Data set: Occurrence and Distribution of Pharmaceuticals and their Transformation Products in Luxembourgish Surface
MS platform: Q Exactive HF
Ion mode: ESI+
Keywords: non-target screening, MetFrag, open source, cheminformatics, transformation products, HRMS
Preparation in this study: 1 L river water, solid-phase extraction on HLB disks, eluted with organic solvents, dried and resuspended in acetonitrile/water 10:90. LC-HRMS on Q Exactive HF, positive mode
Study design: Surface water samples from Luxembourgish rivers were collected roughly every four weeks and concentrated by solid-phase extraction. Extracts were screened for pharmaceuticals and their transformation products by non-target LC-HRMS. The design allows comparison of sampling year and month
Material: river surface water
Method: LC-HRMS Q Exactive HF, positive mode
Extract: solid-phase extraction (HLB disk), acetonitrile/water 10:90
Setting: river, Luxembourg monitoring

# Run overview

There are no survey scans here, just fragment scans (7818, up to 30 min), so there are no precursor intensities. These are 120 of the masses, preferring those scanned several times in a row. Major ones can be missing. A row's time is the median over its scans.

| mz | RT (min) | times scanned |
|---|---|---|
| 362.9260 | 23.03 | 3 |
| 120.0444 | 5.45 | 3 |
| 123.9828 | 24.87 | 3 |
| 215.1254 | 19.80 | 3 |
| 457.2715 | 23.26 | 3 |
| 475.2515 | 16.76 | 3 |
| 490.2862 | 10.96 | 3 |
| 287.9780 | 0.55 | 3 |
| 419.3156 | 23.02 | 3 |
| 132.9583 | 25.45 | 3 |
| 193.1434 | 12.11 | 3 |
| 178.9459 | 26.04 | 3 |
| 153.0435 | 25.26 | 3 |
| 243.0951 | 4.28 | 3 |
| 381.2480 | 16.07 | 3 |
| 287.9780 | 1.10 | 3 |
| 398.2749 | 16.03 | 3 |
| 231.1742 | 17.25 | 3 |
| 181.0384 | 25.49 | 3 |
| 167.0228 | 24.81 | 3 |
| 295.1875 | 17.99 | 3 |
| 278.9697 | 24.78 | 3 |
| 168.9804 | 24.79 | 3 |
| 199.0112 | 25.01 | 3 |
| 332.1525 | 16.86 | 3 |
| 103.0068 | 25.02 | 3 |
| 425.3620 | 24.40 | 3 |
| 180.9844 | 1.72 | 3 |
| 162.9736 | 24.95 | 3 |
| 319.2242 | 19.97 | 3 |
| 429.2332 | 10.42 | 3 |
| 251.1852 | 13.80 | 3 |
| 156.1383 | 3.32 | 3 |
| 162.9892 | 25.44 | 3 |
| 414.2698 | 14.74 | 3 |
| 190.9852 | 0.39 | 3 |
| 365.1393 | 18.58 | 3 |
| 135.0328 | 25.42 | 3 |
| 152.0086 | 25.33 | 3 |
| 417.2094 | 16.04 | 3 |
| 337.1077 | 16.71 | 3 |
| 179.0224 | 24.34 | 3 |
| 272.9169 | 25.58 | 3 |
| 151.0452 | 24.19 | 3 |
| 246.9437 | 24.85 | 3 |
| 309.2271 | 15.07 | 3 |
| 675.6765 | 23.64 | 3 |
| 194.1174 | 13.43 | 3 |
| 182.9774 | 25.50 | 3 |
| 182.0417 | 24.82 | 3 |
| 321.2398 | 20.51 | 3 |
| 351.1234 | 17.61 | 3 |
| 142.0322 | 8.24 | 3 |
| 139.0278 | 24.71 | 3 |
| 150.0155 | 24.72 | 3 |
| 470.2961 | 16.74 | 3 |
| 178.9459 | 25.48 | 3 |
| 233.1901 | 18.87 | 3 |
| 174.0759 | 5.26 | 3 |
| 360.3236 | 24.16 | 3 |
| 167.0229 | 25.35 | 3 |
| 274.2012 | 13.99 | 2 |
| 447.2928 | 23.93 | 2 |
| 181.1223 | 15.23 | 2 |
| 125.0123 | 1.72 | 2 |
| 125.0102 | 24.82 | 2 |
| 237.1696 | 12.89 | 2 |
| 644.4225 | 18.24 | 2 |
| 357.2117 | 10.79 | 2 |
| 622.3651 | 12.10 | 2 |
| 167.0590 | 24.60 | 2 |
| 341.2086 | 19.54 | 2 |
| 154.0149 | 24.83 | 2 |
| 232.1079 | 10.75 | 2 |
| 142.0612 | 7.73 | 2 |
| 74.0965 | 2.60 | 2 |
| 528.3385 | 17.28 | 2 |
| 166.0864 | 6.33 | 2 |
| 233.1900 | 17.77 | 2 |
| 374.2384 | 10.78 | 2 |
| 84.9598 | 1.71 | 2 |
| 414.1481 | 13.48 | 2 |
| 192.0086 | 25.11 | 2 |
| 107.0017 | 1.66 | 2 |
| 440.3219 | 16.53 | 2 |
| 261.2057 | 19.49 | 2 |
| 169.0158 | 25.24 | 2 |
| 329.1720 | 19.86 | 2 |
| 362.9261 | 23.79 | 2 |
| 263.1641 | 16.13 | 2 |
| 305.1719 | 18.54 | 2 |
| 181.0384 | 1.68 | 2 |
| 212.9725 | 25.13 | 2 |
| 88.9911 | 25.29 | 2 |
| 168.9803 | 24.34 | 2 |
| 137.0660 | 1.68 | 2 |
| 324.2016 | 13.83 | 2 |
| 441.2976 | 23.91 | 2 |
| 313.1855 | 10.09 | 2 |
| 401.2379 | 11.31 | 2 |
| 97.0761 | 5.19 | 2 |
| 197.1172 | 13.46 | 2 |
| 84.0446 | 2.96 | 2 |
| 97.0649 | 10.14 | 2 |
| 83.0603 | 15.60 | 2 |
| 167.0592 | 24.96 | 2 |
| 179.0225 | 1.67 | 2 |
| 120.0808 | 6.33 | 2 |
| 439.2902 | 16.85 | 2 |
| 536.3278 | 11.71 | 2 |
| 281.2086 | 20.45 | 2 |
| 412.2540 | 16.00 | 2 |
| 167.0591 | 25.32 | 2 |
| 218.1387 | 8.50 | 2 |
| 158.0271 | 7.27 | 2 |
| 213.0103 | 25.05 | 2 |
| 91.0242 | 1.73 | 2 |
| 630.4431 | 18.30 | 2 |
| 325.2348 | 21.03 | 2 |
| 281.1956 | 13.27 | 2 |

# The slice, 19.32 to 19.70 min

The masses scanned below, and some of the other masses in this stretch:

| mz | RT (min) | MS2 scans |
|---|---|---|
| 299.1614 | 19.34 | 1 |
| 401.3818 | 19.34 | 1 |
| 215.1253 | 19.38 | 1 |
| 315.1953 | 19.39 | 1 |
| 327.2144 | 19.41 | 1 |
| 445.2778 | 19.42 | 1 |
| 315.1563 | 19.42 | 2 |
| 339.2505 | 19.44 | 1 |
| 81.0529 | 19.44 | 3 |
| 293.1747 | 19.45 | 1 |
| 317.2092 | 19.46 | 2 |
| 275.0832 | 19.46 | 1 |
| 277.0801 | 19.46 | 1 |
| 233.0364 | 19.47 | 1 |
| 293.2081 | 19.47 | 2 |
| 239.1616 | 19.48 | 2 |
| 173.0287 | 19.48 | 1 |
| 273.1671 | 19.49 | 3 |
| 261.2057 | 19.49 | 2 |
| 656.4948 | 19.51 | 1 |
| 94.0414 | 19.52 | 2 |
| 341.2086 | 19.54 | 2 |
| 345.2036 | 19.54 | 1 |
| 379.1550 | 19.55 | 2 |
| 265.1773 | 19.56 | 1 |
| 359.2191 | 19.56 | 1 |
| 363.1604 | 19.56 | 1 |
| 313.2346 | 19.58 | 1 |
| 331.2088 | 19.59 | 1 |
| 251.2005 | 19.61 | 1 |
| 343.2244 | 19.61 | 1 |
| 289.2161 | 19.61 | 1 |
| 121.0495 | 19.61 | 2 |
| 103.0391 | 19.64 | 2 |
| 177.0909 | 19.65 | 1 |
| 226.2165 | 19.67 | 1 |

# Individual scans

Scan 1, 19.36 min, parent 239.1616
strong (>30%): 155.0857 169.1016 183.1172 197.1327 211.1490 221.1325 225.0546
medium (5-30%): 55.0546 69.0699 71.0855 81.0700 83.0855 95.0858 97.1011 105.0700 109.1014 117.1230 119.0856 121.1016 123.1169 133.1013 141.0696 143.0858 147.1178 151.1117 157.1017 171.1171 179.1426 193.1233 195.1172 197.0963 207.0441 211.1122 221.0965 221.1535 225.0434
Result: Fragments with one fitting formula: 97.1011 C7H13+, 83.0855 C6H11+, 71.0855 C5H11+, 69.0699 C5H9+, 55.0546 C4H7+.

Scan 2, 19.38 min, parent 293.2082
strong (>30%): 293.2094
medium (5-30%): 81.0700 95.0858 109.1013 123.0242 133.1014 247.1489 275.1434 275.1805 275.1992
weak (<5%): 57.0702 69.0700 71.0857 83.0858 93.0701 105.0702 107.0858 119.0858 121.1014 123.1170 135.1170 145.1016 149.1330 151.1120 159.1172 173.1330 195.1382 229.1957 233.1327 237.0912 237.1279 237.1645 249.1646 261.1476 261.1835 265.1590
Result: Ion formula probably C16H30NaO3+. Another ion of the same compound would help confirm this. Estimated probability 0.71.
Fragment ions: 293.2094 C16H30NaO3+ (precursor); 275.1992 C16H28NaO2+; 261.1835 C15H26NaO2+; 195.1382 C12H19O2+; 173.1330 C13H17+; 159.1172 C12H15+; 151.1120 C10H15O+; 149.1330 C11H17+; 145.1016 C11H13+; 135.1170 C10H15+; 133.1014 C10H13+; 123.1170 C9H15+; 121.1014 C9H13+; 119.0858 C9H11+; 109.1013 C8H13+; 107.0858 C8H11+; 105.0702 C8H9+; 95.0858 C7H11+; 93.0701 C7H9+; 83.0858 C6H11+; 81.0700 C6H9+; 71.0857 C5H11+; 69.0700 C5H9+; 57.0702 C4H9+

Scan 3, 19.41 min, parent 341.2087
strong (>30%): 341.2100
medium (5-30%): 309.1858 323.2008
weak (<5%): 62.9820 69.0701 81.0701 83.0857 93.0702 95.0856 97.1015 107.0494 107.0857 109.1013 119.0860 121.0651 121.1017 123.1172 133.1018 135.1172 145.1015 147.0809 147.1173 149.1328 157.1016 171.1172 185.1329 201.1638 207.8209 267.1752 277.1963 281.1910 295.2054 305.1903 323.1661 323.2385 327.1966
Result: Likely formula C20H30O3 ([M+Na]+, ion C20H30NaO3+).

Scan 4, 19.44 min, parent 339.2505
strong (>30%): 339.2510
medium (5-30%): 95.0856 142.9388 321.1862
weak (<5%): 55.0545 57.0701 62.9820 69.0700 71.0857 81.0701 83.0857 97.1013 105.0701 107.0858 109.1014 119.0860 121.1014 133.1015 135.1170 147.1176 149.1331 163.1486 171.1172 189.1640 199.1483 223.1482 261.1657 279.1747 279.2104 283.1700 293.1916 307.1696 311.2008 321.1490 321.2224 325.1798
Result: Ion formula probably C18H36NaO4+. This scan alone may not settle the call.

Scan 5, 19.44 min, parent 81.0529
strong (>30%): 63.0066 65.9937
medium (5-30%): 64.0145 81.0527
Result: Ion formula probably C5H6N+. The selected precursor is its M+1 isotope peak.

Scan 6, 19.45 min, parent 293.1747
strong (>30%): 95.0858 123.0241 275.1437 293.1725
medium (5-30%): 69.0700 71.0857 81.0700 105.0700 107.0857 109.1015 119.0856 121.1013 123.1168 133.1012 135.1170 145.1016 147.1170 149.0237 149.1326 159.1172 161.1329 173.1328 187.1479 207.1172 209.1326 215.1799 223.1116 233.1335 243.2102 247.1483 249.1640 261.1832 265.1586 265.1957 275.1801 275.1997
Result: Ion formula probably C17H25O4+. Estimated probability 0.83.
Fragment ions: 293.1725 C17H25O4+ (precursor); 223.1116 C16H15O+; 215.1799 C16H23+; 209.1326 C16H17+; 207.1172 C16H15+; 187.1479 C14H19+; 173.1328 C13H17+; 161.1329 C12H17+; 159.1172 C12H15+; 149.1326 C11H17+; 149.0237 C8H5O3+; 147.1170 C11H15+; 145.1016 C11H13+; 135.1170 C10H15+; 133.1012 C10H13+; 123.1168 C9H15+; 121.1013 C9H13+; 119.0856 C9H11+; 109.1015 C8H13+; 107.0857 C8H11+; 105.0700 C8H9+; 95.0858 C7H11+; 81.0700 C6H9+; 71.0857 C5H11+; 69.0700 C5H9+

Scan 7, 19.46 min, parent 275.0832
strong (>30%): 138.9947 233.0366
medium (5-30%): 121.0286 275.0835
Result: Likely formula C16H15ClO2 ([M+H]+, ion C16H16ClO2+). Estimated probability 0.99.
Fragment ions: 275.0835 C16H16ClO2+ (precursor); 233.0366 C13H10ClO2+; 138.9947 C7H4ClO+; 121.0286 C7H5O2+

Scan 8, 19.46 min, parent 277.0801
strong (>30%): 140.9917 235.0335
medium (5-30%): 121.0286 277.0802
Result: The ion is C16H16ClO2+. The selected precursor is its M+2 isotope peak.

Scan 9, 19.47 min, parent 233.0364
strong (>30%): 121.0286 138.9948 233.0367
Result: Formula candidates: C13H10ClO2+, score 0.79. Assuming C13H10ClO2+: peaks explained: 138.9948 C7H4ClO+, 121.0286 C7H5O2+.

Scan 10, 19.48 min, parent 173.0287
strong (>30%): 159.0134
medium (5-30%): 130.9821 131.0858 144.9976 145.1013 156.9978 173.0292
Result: Neutral losses: C2H4 to 144.9976.

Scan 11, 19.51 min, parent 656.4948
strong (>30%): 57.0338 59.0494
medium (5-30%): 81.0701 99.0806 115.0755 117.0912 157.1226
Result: Likely formula C33H66O11 ([M+NH4]+, ion C33H70NO11+). Estimated probability 0.96. Class: Organooxygen compounds.
Fragment ions: 157.1226 C9H17O2+; 117.0912 C6H13O2+; 115.0755 C6H11O2+; 99.0806 C6H11O+; 81.0701 C6H9+; 59.0494 C3H7O+; 57.0338 C3H5O+
Structure candidates for C33H66O11 [M+NH4]+, most likely first: C=CCOCC(C)OCC(C)OCC(C)OCC(C)OCC(C)OCC(C)OCC(C)OCC(C)OCC(C)OCC(C)O (in silico) 0.10; C=CCOC(C)COC(C)COC(C)COC(C)COC(C)COC(C)COC(C)COC(C)COC(C)COC(C)CO (in silico) 0.08; CCC(C)(C)C(=O)OCC(C)OCC(C)OCC(C)OCC(C)OCC(C)OCC(C)OCC(C)OCC(C)OCC(C)O 0.03; C=CCOCCCOCCCOCCCOCCCOCCCOCCCOCCCOCCCOCCCOCC(C)O 0.03; not listed 0.76

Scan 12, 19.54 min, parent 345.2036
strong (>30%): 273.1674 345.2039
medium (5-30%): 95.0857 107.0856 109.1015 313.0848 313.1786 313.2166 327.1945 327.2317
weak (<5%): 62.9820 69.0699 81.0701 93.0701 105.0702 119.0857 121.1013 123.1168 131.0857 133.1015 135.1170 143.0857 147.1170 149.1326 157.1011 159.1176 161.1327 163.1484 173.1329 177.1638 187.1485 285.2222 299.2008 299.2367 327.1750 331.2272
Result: Likely formula C19H30O4 ([M+Na]+, ion C19H30NaO4+). This scan alone may not settle the call. Estimated probability 0.87.
Fragment ions: 345.2039 C19H30NaO4+ (precursor); 327.1945 C19H28NaO3+; 313.1786 C18H26NaO3+; 187.1485 C14H19+; 177.1638 C13H21+; 173.1329 C13H17+; 163.1484 C12H19+; 161.1327 C12H17+; 159.1176 C12H15+; 157.1011 C12H13+; 149.1326 C11H17+; 147.1170 C11H15+; 143.0857 C11H11+; 135.1170 C10H15+; 133.1015 C10H13+; 131.0857 C10H11+; 123.1168 C9H15+; 121.1013 C9H13+; 119.0857 C9H11+; 109.1015 C8H13+; 107.0856 C8H11+; 105.0702 C8H9+; 95.0857 C7H11+; 93.0701 C7H9+; 81.0701 C6H9+; 69.0699 C5H9+

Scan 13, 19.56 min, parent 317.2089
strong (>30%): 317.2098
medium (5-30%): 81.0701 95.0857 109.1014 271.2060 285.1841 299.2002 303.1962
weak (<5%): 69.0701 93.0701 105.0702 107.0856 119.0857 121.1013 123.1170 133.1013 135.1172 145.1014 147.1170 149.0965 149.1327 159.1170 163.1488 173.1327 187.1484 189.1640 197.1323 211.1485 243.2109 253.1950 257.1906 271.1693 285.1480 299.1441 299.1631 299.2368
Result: Likely formula C18H30O3 ([M+Na]+, ion C18H30NaO3+). Estimated probability 0.78.
Fragment ions: 317.2098 C18H30NaO3+ (precursor); 257.1906 C18H25O+; 243.2109 C18H27+; 211.1485 C16H19+; 197.1323 C15H17+; 189.1640 C14H21+; 187.1484 C14H19+; 173.1327 C13H17+; 163.1488 C12H19+; 159.1170 C12H15+; 149.1327 C11H17+; 149.0965 C10H13O+; 147.1170 C11H15+; 145.1014 C11H13+; 135.1172 C10H15+; 133.1013 C10H13+; 123.1170 C9H15+; 121.1013 C9H13+; 119.0857 C9H11+; 109.1014 C8H13+; 107.0856 C8H11+; 105.0702 C8H9+; 95.0857 C7H11+; 93.0701 C7H9+; 81.0701 C6H9+; 69.0701 C5H9+

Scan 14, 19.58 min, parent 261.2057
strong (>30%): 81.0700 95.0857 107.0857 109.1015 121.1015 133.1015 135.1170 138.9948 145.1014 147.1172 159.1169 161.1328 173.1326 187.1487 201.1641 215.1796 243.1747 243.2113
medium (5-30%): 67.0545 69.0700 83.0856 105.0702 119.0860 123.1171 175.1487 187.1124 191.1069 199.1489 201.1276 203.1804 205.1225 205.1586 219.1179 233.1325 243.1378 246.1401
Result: Fragments with one fitting formula: 83.0856 C6H11+, 69.0700 C5H9+.

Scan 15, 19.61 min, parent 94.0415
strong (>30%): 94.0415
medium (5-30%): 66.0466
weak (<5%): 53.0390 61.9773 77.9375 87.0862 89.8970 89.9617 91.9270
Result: Neutral losses: CO to 66.0466. Fragments with one fitting formula: 53.0390 C4H5+.

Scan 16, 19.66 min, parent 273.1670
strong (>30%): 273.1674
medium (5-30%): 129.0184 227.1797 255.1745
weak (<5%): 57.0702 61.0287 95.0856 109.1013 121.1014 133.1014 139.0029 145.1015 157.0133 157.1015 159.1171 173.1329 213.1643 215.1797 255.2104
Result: Fragments with one fitting formula: 157.1015 C12H13+, 95.0856 C7H11+, 61.0287 C2H5O2+, 57.0702 C4H9+.

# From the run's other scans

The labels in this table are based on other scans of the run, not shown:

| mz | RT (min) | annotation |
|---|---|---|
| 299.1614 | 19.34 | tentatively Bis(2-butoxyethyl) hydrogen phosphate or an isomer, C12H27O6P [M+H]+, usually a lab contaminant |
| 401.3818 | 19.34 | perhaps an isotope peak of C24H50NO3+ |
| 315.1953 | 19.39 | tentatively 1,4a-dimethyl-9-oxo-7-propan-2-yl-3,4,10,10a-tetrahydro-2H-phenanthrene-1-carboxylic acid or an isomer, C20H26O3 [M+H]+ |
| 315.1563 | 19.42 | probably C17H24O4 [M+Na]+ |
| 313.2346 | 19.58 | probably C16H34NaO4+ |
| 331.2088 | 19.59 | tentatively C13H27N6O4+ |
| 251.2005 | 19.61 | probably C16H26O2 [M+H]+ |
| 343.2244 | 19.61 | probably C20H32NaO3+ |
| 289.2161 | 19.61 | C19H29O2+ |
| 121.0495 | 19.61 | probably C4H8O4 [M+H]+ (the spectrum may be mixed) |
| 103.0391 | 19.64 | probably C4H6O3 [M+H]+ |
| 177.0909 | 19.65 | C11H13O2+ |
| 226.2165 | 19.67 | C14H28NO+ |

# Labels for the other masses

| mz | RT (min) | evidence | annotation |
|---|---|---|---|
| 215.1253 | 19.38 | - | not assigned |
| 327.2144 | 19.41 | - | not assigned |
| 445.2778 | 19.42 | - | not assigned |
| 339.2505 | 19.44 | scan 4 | tentatively C18H36NaO4+ |
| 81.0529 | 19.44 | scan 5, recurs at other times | perhaps an isotope peak of C5H6N+ (perhaps background, or a peak's tail) |
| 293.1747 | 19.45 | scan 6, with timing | probably [M+H]+ of the molecule that gives 315.1563 (C17H24O4) |
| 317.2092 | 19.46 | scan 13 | probably C18H30O3 [M+Na]+ |
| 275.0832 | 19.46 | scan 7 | probably C16H15ClO2 [M+H]+ |
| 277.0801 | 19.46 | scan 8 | perhaps an isotope peak of C16H16ClO2+ |
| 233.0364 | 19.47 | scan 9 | not assigned |
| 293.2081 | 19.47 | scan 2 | tentatively C16H30NaO3+ |
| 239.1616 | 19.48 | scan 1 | not assigned |
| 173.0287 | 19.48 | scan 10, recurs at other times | not assigned (perhaps background, or a peak's tail) |
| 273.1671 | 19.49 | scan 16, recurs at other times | not assigned (perhaps background, or a peak's tail) |
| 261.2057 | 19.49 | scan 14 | not assigned |
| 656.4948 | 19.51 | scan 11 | probably C33H66O11 [M+NH4]+ |
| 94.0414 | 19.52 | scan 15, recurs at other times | not assigned (perhaps background, or a peak's tail) |
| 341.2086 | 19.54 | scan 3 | probably C20H30O3 [M+Na]+ |
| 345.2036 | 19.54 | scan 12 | probably C19H30O4 [M+Na]+ |
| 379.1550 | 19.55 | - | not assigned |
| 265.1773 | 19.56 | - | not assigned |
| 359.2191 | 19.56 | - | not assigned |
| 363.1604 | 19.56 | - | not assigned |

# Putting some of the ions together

- At 19.42 min, 2 masses probably come from one molecule, C17H24O4: 315.1563 [M+Na]+ and 293.1747 [M+H]+.